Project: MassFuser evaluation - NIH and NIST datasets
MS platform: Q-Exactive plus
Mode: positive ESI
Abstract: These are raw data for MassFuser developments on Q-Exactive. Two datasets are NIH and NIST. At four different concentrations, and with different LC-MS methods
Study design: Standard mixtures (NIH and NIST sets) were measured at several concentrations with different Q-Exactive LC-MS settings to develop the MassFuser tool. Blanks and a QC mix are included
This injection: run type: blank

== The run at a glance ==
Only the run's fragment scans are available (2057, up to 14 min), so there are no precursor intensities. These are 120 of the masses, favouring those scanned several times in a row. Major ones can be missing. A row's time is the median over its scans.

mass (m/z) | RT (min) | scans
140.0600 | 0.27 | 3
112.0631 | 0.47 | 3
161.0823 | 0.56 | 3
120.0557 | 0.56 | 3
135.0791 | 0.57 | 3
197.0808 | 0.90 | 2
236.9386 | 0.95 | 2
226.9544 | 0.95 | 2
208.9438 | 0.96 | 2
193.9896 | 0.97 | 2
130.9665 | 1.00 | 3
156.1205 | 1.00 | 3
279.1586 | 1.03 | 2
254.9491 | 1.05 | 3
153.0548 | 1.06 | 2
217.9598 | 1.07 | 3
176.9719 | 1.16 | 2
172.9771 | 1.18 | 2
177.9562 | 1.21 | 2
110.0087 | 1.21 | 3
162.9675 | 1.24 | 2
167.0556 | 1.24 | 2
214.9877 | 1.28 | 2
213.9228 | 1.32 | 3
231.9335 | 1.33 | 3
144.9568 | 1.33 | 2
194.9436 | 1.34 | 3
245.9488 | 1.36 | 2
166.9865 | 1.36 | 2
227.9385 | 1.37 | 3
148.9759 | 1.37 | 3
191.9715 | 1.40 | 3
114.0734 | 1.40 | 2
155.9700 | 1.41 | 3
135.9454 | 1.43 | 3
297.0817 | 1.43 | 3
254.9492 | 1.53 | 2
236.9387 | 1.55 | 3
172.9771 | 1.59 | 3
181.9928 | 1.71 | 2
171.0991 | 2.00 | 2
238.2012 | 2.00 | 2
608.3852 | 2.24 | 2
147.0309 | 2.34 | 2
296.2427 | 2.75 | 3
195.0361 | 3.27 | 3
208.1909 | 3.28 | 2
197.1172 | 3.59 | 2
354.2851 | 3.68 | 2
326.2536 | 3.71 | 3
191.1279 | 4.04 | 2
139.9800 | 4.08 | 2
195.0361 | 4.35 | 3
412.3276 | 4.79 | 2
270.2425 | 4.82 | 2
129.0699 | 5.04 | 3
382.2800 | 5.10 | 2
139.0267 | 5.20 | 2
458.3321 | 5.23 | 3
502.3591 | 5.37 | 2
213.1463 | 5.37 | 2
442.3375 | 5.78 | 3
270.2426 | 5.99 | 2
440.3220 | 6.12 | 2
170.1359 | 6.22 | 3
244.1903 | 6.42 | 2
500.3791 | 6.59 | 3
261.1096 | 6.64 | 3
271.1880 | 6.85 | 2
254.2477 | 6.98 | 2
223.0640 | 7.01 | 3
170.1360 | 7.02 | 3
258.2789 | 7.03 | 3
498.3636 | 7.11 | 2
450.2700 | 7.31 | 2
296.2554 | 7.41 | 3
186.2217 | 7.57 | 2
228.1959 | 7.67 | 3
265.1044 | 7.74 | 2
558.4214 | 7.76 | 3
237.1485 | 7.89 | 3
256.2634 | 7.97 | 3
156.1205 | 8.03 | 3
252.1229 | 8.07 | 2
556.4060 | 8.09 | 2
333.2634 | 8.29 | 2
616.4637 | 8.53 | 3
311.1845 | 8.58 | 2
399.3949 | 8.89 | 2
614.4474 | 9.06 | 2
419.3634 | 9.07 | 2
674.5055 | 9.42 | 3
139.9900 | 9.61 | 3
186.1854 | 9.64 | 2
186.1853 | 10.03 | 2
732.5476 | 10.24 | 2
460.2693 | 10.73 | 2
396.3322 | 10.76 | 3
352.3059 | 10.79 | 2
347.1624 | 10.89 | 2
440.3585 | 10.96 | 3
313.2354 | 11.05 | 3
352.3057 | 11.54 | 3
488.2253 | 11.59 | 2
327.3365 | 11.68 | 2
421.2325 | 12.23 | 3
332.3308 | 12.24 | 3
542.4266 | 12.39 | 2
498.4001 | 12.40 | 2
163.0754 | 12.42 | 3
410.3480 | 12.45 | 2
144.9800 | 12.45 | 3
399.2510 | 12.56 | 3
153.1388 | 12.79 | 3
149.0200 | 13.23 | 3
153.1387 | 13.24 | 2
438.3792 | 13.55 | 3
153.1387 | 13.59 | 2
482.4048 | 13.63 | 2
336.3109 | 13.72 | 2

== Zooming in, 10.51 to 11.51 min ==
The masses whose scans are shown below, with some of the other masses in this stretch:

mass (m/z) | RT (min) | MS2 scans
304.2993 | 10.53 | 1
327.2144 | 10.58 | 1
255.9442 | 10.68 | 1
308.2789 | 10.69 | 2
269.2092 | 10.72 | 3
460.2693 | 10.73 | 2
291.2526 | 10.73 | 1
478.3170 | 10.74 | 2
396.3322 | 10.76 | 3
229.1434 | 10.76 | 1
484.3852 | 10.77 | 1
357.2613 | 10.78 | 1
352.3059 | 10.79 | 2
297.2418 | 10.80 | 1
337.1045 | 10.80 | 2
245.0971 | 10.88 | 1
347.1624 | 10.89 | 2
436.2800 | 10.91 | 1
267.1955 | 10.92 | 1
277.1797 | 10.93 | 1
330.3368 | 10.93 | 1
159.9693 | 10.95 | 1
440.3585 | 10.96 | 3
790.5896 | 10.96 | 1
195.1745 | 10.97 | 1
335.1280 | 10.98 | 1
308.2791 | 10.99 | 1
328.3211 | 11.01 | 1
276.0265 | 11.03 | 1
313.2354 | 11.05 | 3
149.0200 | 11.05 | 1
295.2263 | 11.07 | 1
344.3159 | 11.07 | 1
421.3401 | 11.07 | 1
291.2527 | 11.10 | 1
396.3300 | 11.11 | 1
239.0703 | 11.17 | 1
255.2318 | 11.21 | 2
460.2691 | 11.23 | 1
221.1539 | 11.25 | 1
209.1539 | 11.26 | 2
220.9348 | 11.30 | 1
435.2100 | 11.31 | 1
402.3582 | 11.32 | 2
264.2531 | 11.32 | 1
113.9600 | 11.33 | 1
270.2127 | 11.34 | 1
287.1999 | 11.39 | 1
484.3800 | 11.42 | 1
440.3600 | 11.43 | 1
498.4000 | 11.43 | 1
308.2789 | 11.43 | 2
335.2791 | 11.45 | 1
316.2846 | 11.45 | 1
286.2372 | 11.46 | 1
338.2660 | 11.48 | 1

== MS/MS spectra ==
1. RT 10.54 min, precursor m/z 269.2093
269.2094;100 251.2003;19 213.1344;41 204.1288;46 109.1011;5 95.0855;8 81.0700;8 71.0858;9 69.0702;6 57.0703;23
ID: Unassigned.

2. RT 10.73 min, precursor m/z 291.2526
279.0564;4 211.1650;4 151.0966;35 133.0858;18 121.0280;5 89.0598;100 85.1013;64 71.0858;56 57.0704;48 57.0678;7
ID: Likely 2-[2-(2-decoxyethoxy)ethoxy]ethanol, CCCCCCCCCCOCCOCCOCCO or a close isomer (C16H34O4, [M+H]+). Confidence 0.71.
Peaks:
  57.0704: C4H9+
  71.0858: C5H11+
  85.1013: C6H13+
  151.0966: C6H15O4+

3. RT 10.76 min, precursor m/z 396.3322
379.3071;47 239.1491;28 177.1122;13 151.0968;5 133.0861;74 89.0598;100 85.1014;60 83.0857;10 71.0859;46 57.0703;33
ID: [M+NH4]+ of C20H42O6; a weak lead is 2-[2-[2-[2-(2-decoxyethoxy)ethoxy]ethoxy]ethoxy]ethanol, CCCCCCCCCCOCCOCCOCCOCCOCCO or something close to it. Confidence 0.52. Class: Organooxygen compounds.
Peaks:
  57.0703: C4H9+
  71.0859: C5H11+
  83.0857: C6H11+
  85.1014: C6H13+
  89.0598: C4H9O2+
  133.0861: C6H13O3+
  151.0968: C6H15O4+
  177.1122: C8H17O4+
  239.1491: C10H23O6+
  379.3071: C20H43O6+ (loss of NH3)

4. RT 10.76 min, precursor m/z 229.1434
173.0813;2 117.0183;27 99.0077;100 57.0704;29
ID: Likely formula C12H20O4 ([M+H]+, ion C12H21O4+). Confidence 0.99. Class: Fatty Acyls.
Peaks:
  57.0704: C4H9+
  99.0077: C4H3O3+
  117.0183: C4H5O4+

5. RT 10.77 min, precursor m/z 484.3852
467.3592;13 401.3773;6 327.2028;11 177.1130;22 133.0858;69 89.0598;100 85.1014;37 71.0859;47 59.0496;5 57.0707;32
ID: [M+NH4]+ of C24H50O8; a weak lead is CCCCCCCCCCOCCOCCOCCOCCOCCOCCOCCO or something close to it. Confidence 0.53.
Peaks:
  57.0707: C4H9+
  59.0496: C3H7O+
  71.0859: C5H11+
  85.1014: C6H13+
  89.0598: C4H9O2+
  133.0858: C6H13O3+
  177.1130: C8H17O4+
  327.2028: C14H31O8+
  467.3592: C24H51O8+ (loss of NH3)
Possible structures for C24H50O8 [M+NH4]+ (probability):
  CCCCCCCCCCOCCOCCOCCOCCOCCOCCOCCO (39%)
  not listed (61%)

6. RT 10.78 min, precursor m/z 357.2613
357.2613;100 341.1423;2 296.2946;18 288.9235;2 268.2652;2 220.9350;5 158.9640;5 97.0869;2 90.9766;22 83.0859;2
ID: Composition C18H38NaO5+; not identified further. Another ion of the same compound would help confirm this.

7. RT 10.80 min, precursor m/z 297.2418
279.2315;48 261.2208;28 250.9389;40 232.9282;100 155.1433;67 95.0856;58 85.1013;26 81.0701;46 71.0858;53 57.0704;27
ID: Composition C18H33O3+; not identified further. Confidence 0.98.
Peaks:
  57.0704: C4H9+
  71.0858: C5H11+
  81.0701: C6H9+
  85.1013: C6H13+
  95.0856: C7H11+
  155.1433: C10H19O+
  261.2208: C18H29O+ (loss of 2 H2O)
  279.2315: C18H31O2+ (loss of H2O)

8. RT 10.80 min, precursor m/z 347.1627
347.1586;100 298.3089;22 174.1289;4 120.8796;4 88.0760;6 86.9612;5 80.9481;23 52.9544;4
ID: Unassigned.

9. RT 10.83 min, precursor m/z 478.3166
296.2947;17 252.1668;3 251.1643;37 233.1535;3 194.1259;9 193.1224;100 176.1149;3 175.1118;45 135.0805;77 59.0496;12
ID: Likely formula C27H40O6 ([M+NH4]+, ion C27H44NO6+). Confidence 0.98. Class: Benzene and substituted derivatives.
Peaks:
  59.0496: C3H7O+
  135.0805: C9H11O+
  175.1118: C12H15O+
  193.1224: C12H17O2+
  251.1643: C15H23O3+
  296.2947: C19H38NO+

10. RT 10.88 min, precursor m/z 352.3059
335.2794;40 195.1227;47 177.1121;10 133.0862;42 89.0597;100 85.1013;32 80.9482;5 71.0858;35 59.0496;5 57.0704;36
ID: Likely formula C18H38O5 ([M+NH4]+, ion C18H42NO5+). Confidence 0.96.
Peaks:
  57.0704: C4H9+
  59.0496: C3H7O+
  71.0858: C5H11+
  85.1013: C6H13+
  195.1227: C8H19O5+
  335.2794: C18H39O5+ (loss of NH3)
Possible structures for C18H38O5 [M+NH4]+ (probability):
  2-[2-[2-(2-decoxyethoxy)ethoxy]ethoxy]ethanol, CCCCCCCCCCOCCOCCOCCOCCO (20%)
  2-[2-[2-[2-(8-methylnonoxy)ethoxy]ethoxy]ethoxy]ethanol, CC(C)CCCCCCCOCCOCCOCCOCCO (5%)
  not listed (75%)

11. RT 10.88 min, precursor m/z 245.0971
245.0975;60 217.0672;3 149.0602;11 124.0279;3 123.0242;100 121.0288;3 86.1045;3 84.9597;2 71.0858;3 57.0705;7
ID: Likely formula C15H13FO2 ([M+H]+, ion C15H14FO2+). Confidence 0.98.
Peaks:
  57.0705: C4H9+
  123.0242: C7H4FO+
  149.0602: C9H9O2+ (loss of C6H5F)
  245.0975: C15H14FO2+ (precursor)

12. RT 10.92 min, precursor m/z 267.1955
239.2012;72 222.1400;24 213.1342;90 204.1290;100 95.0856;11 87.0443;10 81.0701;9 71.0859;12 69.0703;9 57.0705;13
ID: Best ion formula, uncertain: C16H27O3+. The call may need more than this one scan. Much of the strong signal is not assigned to this ion.

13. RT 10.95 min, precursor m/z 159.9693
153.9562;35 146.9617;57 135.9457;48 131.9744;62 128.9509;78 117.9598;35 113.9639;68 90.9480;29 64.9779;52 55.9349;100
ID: Likely inorganic or metal-containing ion. Confidence 0.80.

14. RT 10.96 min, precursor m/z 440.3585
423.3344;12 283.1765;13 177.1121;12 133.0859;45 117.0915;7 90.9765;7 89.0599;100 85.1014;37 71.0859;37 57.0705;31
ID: [M+NH4]+ of C22H46O7; a weak lead is CCCCCCCCCCOCCOCCOCCOCCOCCOCCO or something close to it. Confidence 0.62.
Peaks:
  57.0705: C4H9+
  71.0859: C5H11+
  85.1014: C6H13+
  89.0599: C4H9O2+
  117.0915: C6H13O2+
  133.0859: C6H13O3+
  177.1121: C8H17O4+
  283.1765: C12H27O7+
  423.3344: C22H47O7+ (loss of NH3)

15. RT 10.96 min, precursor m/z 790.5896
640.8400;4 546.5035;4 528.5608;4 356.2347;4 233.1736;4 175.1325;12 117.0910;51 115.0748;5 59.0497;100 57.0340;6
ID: [M+NH4]+ of C39H80O14, probably CC(O)COC(C)COC(C)COC(C)COC(C)COC(C)COC(C)COC(C)COC(C)COC(C)COC(C)COC(C)COC(C)CO. Confidence 0.76. Class: Organooxygen compounds.
Peaks:
  57.0340: C3H5O+
  59.0497: C3H7O+
  115.0748: C6H11O2+
  117.0910: C6H13O2+
  175.1325: C9H19O3+
Possible structures for C39H80O14 [M+NH4]+ (probability):
  CC(O)COC(C)COC(C)COC(C)COC(C)COC(C)COC(C)COC(C)COC(C)COC(C)COC(C)COC(C)COC(C)CO (76%)
  not listed (24%)

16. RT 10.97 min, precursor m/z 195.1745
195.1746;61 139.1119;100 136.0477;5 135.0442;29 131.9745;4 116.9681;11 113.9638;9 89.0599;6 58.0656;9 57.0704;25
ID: Best ion formula, uncertain: C13H23O+. The call may need more than this one scan. Confidence 0.78.
Peaks:
  57.0704: C4H9+
  139.1119: C9H15O+ (loss of C4H8)
  195.1746: C13H23O+ (precursor)

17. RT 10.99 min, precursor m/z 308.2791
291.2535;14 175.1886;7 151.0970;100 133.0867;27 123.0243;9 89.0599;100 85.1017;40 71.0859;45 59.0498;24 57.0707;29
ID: Likely formula C16H34O4 ([M+NH4]+, ion C16H38NO4+). Confidence 0.95.
Peaks:
  57.0707: C4H9+
  59.0498: C3H7O+
  71.0859: C5H11+
  85.1017: C6H13+
  151.0970: C6H15O4+
  291.2535: C16H35O4+ (loss of NH3)
Possible structures for C16H34O4 [M+NH4]+ (probability):
  2-[2-(2-decoxyethoxy)ethoxy]ethanol, CCCCCCCCCCOCCOCCOCCO (49%)
  2-[2-[2-(8-methylnonoxy)ethoxy]ethoxy]ethanol, CC(C)CCCCCCCOCCOCCOCCO (14%)
  2-[2-[2-(3-methylnonoxy)ethoxy]ethoxy]ethanol, CCCCCCC(C)CCOCCOCCOCCO (6%)
  2-[2-[2-(7-methylnonoxy)ethoxy]ethoxy]ethanol, CCC(C)CCCCCCOCCOCCOCCO (4%)
  not listed (27%)

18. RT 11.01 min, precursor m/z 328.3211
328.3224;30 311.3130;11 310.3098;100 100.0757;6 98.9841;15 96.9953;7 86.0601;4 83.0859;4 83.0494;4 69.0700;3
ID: Likely formula C20H41NO2 ([M+H]+, ion C20H42NO2+). Confidence 0.84.
Peaks:
  83.0859: C6H11+
  86.0601: C4H8NO+
  100.0757: C5H10NO+
  310.3098: C20H40NO+ (loss of H2O)
  328.3224: C20H42NO2+ (precursor)

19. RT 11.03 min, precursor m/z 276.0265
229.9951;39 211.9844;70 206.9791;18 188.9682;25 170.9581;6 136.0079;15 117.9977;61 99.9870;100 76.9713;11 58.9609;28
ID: Likely inorganic or metal-containing ion. Confidence 0.80.

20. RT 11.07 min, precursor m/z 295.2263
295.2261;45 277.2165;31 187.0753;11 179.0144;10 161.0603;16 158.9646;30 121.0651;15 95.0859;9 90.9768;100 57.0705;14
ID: Likely formula C18H30O3 ([M+H]+, ion C18H31O3+). Much of the strong signal is not assigned to this ion.

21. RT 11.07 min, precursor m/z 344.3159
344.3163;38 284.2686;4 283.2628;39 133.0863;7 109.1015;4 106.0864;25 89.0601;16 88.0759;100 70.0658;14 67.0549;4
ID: [M+H]+ of C20H41NO3; a weak lead is N,N-bis(2-hydroxyethyl)hexadecanamide, CCCCCCCCCCCCCCCC(=O)N(CCO)CCO or something close to it. Confidence 0.64. Class: Fatty Acyls.
Peaks:
  70.0658: C4H8N+
  88.0759: C4H10NO+
  106.0864: C4H12NO2+
  109.1015: C8H13+
  283.2628: C18H35O2+ (loss of C2H7NO)
  344.3163: C20H42NO3+ (precursor)

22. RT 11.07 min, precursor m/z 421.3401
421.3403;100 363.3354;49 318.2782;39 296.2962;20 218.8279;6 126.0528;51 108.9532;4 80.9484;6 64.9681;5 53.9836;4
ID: Likely pendecamaine, CCCCCCCCCCCCCCCC(=O)NCCC[N+](C)(C)CC(=O)[O-] or a close isomer (C23H46N2O3, [M+Na]+). Confidence 0.77.
Peaks:
  126.0528: C4H9NNaO2+
  296.2962: C19H38NO+
  421.3403: C23H46N2NaO3+ (precursor)

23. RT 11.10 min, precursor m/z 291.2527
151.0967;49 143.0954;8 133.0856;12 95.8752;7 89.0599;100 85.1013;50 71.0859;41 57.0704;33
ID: Likely 2-[2-(2-decoxyethoxy)ethoxy]ethanol, CCCCCCCCCCOCCOCCOCCO or a close isomer (C16H34O4, [M+H]+). Confidence 0.73.
Peaks:
  57.0704: C4H9+
  71.0859: C5H11+
  85.1013: C6H13+
  151.0967: C6H15O4+

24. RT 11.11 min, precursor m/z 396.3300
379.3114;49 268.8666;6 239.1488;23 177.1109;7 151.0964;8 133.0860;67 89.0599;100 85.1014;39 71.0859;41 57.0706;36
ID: [M+NH4]+ of C20H42O6; a weak lead is 2-[2-[2-[2-(2-decoxyethoxy)ethoxy]ethoxy]ethoxy]ethanol, CCCCCCCCCCOCCOCCOCCOCCOCCO or something close to it. Confidence 0.51.
Peaks:
  57.0706: C4H9+
  71.0859: C5H11+
  85.1014: C6H13+
  89.0599: C4H9O2+
  133.0860: C6H13O3+
  151.0964: C6H15O4+
  239.1488: C10H23O6+

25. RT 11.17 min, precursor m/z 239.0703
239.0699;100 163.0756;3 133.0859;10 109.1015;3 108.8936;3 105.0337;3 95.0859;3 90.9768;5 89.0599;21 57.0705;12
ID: Best ion formula, uncertain: C15H11O3+. The call may need more than this one scan.

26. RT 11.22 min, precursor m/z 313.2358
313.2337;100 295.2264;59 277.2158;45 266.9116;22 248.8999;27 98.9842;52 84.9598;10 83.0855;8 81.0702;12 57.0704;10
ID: Appears at about the same time as scan 23, and the two masses fit one molecule, C16H34O4, as [M+H]+ there and [M+Na]+ here. Without that clue: Neutral losses: H2O to 295.2264, 2 H2O to 277.2158.

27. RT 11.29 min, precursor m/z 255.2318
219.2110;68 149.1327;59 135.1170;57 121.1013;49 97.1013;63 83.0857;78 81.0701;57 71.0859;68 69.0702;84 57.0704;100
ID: Composition C16H31O2+; not identified further. Confidence 1.00.
Peaks:
  57.0704: C4H9+
  69.0702: C5H9+
  71.0859: C5H11+
  81.0701: C6H9+
  83.0857: C6H11+
  97.1013: C7H13+
  121.1013: C9H13+
  135.1170: C10H15+
  219.2110: C16H27+ (loss of 2 H2O)

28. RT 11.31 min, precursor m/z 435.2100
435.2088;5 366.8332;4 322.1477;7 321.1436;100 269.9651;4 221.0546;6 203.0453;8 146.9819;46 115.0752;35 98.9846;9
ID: Likely formula C18H37O8P ([M+Na]+, ion C18H37NaO8P+). Confidence 0.97.
Peaks:
  115.0752: C6H11O2+
  146.9819: C2H5NaO4P+
  203.0453: C6H13NaO4P+
  221.0546: C6H15NaO5P+
  321.1436: C12H27NaO6P+
  435.2088: C18H37NaO8P+ (precursor)
Possible structures for C18H37O8P [M+Na]+ (probability):
  bis(2-butoxyethyl) 2-(4-oxobutoxy)ethyl phosphate, CCCCOCCOP(=O)(OCCOCCCC)OCCOCCCC=O (11%)
  CCCCOCCOP(=O)(OCCOCCCC)OCCOC(=O)CCC (in silico) (8%)
  CCCCOCCOP(=O)(OCCOCCCC)OCCOC(=O)C(C)C (in silico) (3%)
  not listed (78%)

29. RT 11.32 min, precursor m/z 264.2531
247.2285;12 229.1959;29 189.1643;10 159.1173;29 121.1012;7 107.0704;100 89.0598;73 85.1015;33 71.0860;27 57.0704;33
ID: Likely formula C14H30O3 ([M+NH4]+, ion C14H34NO3+). Confidence 0.94.
Peaks:
  57.0704: C4H9+
  71.0860: C5H11+
  85.1015: C6H13+
  107.0704: C4H11O3+
  121.1012: C9H13+
Possible structures for C14H30O3 [M+NH4]+ (probability):
  2-(2-decoxyethoxy)ethanol, CCCCCCCCCCOCCOCCO (24%)
  2-[2-(8-methylnonoxy)ethoxy]ethanol, CC(C)CCCCCCCOCCOCCO (8%)
  2-[2-(7-methylnonoxy)ethoxy]ethanol, CCC(C)CCCCCCOCCOCCO (4%)
  not listed (64%)

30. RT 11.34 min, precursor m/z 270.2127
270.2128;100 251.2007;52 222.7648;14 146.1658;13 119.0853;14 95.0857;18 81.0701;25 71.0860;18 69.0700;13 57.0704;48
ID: Not annotated.

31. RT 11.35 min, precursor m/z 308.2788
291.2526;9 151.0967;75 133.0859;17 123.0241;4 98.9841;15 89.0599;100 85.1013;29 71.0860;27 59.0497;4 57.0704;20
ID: Likely formula C16H34O4 ([M+NH4]+, ion C16H38NO4+). Confidence 0.96.
Peaks:
  57.0704: C4H9+
  59.0497: C3H7O+
  71.0860: C5H11+
  85.1013: C6H13+
  151.0967: C6H15O4+
  291.2526: C16H35O4+ (loss of NH3)
Possible structures for C16H34O4 [M+NH4]+ (probability):
  2-[2-(2-decoxyethoxy)ethoxy]ethanol, CCCCCCCCCCOCCOCCOCCO (49%)
  2-[2-[2-(8-methylnonoxy)ethoxy]ethoxy]ethanol, CC(C)CCCCCCCOCCOCCOCCO (14%)
  2-[2-[2-(3-methylnonoxy)ethoxy]ethoxy]ethanol, CCCCCCC(C)CCOCCOCCOCCO (6%)
  2-[2-[2-(7-methylnonoxy)ethoxy]ethoxy]ethanol, CCC(C)CCCCCCOCCOCCOCCO (4%)
  not listed (27%)

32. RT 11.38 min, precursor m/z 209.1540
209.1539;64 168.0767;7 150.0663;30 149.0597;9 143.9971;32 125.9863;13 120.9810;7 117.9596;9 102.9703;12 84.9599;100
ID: Best ion formula, uncertain: C13H21O2+. The call may need more than this one scan. Much of the strong signal is not assigned to this ion.

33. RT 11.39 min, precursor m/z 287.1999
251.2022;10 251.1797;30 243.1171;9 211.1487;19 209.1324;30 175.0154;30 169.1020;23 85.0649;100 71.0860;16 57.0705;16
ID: Likely formula C19H26O2 ([M+H]+, ion C19H27O2+). Confidence 0.81.
Peaks:
  57.0705: C4H9+
  71.0860: C5H11+
  85.0649: C5H9O+
  169.1020: C13H13+
  209.1324: C16H17+
  211.1487: C16H19+ (loss of C3H8O2)
  251.1797: C19H23+ (loss of 2 H2O)
Possible structures for C19H26O2 [M+H]+ (probability):
  CC12CCC3C(=CC=C4CC(O)CCC43C)C1CCC2=O (7%)
  19-Nor-4-hydroxyabieta-8,11,13-trien-7-one, CC(C)c1ccc2c(c1)C(=O)CC1C(C)(O)CCCC21C (4%)
  not listed (89%)

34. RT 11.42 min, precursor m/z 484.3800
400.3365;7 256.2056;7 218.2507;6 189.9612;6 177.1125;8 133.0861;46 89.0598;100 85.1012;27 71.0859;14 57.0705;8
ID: No annotation.

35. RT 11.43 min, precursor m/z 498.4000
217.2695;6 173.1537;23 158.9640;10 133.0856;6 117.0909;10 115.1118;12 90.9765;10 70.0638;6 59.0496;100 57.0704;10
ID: Likely formula C25H52O8 ([M+NH4]+, ion C25H56NO8+). Confidence 0.72. Class: Organooxygen compounds.
Peaks:
  57.0704: C4H9+
  59.0496: C3H7O+
  115.1118: C7H15O+
  117.0909: C6H13O2+
  133.0856: C6H13O3+
  173.1537: C10H21O2+

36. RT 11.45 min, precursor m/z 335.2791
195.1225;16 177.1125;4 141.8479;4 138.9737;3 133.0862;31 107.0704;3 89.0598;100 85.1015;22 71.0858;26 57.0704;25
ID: [M+H]+ of C18H38O5; a weak lead is 2-[2-[2-(2-decoxyethoxy)ethoxy]ethoxy]ethanol, CCCCCCCCCCOCCOCCOCCOCCO or something close to it. Confidence 0.70. Class: Organooxygen compounds.
Peaks:
  57.0704: C4H9+
  71.0858: C5H11+
  85.1015: C6H13+
  195.1225: C8H19O5+

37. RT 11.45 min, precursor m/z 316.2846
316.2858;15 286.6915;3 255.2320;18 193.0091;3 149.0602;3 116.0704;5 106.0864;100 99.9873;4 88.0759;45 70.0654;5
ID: Likely N,N-bis(2-hydroxyethyl)tetradecanamide, CCCCCCCCCCCCCC(=O)N(CCO)CCO or a close isomer (C18H37NO3, [M+H]+). Confidence 0.72. Class: Fatty Acyls.
Peaks:
  70.0654: C4H8N+
  88.0759: C4H10NO+
  106.0864: C4H12NO2+
  116.0704: C5H10NO2+
  255.2320: C16H31O2+ (loss of C2H7NO)
  316.2858: C18H38NO3+ (precursor)

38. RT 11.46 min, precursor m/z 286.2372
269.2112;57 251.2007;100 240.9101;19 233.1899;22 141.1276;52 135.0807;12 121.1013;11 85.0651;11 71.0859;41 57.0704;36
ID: Composition C16H32NO3+; not identified further. Confidence 1.00.
Peaks:
  57.0704: C4H9+
  71.0859: C5H11+
  85.0651: C5H9O+
  121.1013: C9H13+
  135.0807: C9H11O+
  141.1276: C9H17O+
  233.1899: C16H25O+ (loss of 2 H2O + NH3)
  251.2007: C16H27O2+ (loss of H2O + NH3)
  269.2112: C16H29O3+ (loss of NH3)

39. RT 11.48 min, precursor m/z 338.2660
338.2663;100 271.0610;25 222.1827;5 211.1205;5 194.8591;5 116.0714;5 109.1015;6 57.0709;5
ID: Appears at about the same time as scan 37, and the two masses fit one molecule, C18H37NO3, as [M+H]+ there and [M+Na]+ here. That would make the ion C18H37NNaO3+.

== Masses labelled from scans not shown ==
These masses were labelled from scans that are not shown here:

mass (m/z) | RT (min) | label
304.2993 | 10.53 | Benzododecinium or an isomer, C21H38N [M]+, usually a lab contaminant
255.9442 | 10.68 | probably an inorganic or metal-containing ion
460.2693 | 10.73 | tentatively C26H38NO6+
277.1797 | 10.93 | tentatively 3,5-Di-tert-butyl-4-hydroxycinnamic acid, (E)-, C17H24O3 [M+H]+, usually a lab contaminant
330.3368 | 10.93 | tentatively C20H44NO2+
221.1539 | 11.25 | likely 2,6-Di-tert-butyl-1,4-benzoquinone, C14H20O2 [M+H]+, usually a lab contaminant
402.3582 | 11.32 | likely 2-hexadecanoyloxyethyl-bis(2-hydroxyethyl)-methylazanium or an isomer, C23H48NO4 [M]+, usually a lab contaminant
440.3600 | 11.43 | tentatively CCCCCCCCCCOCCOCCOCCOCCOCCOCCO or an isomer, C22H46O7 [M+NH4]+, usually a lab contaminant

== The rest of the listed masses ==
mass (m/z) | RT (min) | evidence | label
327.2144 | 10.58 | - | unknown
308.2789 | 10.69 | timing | probably [M+NH4]+ of the molecule that gives 291.2526 (likely 2-[2-(2-decoxyethoxy)ethoxy]ethanol or an isomer), usually a lab contaminant
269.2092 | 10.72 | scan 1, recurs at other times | unknown (perhaps background, or a peak's tail)
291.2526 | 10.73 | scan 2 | likely 2-[2-(2-decoxyethoxy)ethoxy]ethanol or an isomer, C16H34O4 [M+H]+, usually a lab contaminant
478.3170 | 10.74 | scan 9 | probably C27H40O6 [M+NH4]+
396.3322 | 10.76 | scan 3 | tentatively 2-[2-[2-[2-(2-decoxyethoxy)ethoxy]ethoxy]ethoxy]ethanol or an isomer, C20H42O6 [M+NH4]+, usually a lab contaminant
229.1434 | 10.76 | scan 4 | probably C12H20O4 [M+H]+
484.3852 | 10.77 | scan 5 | tentatively CCCCCCCCCCOCCOCCOCCOCCOCCOCCOCCO or an isomer, C24H50O8 [M+NH4]+, usually a lab contaminant
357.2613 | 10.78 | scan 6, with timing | probably [M+Na]+ of the molecule that gives 352.3059 (C18H38O5), in a PEG-type series, so probably a contaminant
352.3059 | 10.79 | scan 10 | probably C18H38O5 [M+NH4]+, in a PEG-type series, so probably a contaminant
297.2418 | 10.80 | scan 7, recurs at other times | C18H33O3+ (perhaps background, or a peak's tail)
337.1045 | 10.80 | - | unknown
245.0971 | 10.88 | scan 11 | probably C15H13FO2 [M+H]+
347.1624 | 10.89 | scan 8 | unknown
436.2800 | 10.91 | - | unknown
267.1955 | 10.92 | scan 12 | tentatively C16H27O3+ (the spectrum may be mixed)
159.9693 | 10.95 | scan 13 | probably an inorganic or metal-containing ion
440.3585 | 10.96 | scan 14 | tentatively CCCCCCCCCCOCCOCCOCCOCCOCCOCCO or an isomer, C22H46O7 [M+NH4]+, usually a lab contaminant
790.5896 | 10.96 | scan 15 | likely CC(O)COC(C)COC(C)COC(C)COC(C)COC(C)COC(C)COC(C)COC(C)COC(C)COC(C)COC(C)COC(C)CO, C39H80O14 [M+NH4]+, usually a lab contaminant
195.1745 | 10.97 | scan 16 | tentatively C13H23O+
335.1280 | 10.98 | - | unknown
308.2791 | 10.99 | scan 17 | probably C16H34O4 [M+NH4]+, in a PEG-type series, so probably a contaminant
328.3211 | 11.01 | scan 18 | probably C20H41NO2 [M+H]+
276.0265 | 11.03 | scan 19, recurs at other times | probably an inorganic or metal-containing ion (perhaps background, or a peak's tail)
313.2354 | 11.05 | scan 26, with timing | probably [M+Na]+ of the molecule that gives 291.2527 (likely 2-[2-(2-decoxyethoxy)ethoxy]ethanol or an isomer), usually a lab contaminant
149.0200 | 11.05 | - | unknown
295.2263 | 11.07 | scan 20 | probably C18H30O3 [M+H]+ (the spectrum may be mixed)
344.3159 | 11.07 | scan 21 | tentatively N,N-bis(2-hydroxyethyl)hexadecanamide or an isomer, C20H41NO3 [M+H]+, usually a lab contaminant
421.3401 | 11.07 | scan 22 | likely pendecamaine or an isomer, C23H46N2O3 [M+Na]+, usually a lab contaminant
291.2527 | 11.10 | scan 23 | likely 2-[2-(2-decoxyethoxy)ethoxy]ethanol or an isomer, C16H34O4 [M+H]+, usually a lab contaminant
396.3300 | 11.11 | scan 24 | tentatively 2-[2-[2-[2-(2-decoxyethoxy)ethoxy]ethoxy]ethoxy]ethanol or an isomer, C20H42O6 [M+NH4]+, usually a lab contaminant
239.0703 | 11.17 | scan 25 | tentatively C15H11O3+
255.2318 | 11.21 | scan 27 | C16H31O2+
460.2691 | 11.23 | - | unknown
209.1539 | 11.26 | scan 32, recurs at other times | tentatively C13H21O2+ (the spectrum may be mixed) (perhaps background, or a peak's tail)
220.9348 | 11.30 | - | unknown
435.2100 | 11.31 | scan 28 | probably C18H37O8P [M+Na]+
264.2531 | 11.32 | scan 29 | probably C14H30O3 [M+NH4]+, in a PEG-type series, so probably a contaminant
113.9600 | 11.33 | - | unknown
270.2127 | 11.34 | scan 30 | unknown
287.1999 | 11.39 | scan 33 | probably C19H26O2 [M+H]+
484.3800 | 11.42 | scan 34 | unknown
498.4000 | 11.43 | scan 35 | probably C25H52O8 [M+NH4]+
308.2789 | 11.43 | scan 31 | probably C16H34O4 [M+NH4]+, in a PEG-type series, so probably a contaminant
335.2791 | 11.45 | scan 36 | tentatively 2-[2-[2-(2-decoxyethoxy)ethoxy]ethoxy]ethanol or an isomer, C18H38O5 [M+H]+, usually a lab contaminant
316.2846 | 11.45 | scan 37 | likely N,N-bis(2-hydroxyethyl)tetradecanamide or an isomer, C18H37NO3 [M+H]+, usually a lab contaminant
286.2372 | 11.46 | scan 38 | C16H32NO3+
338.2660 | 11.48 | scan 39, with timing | probably [M+Na]+ of the molecule that gives 316.2846 (likely N,N-bis(2-hydroxyethyl)tetradecanamide or an isomer), usually a lab contaminant

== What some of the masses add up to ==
- At 10.73 min, 2 masses probably come from one molecule, likely 2-[2-(2-decoxyethoxy)ethoxy]ethanol or an isomer (C16H34O4), usually a lab contaminant: 291.2526 [M+H]+ and 308.2789 [M+NH4]+.
- At 10.79 min, 2 masses probably come from one molecule, C18H38O5, in a PEG-type series, so probably a contaminant: 352.3059 [M+NH4]+ and 357.2613 [M+Na]+.
- At 11.10 min, 2 masses probably come from one molecule, likely 2-[2-(2-decoxyethoxy)ethoxy]ethanol or an isomer (C16H34O4), usually a lab contaminant: 291.2527 [M+H]+ and 313.2354 [M+Na]+.
- At 11.45 min, 2 masses probably come from one molecule, likely N,N-bis(2-hydroxyethyl)tetradecanamide or an isomer (C18H37NO3), usually a lab contaminant: 316.2846 [M+H]+ and 338.2660 [M+Na]+.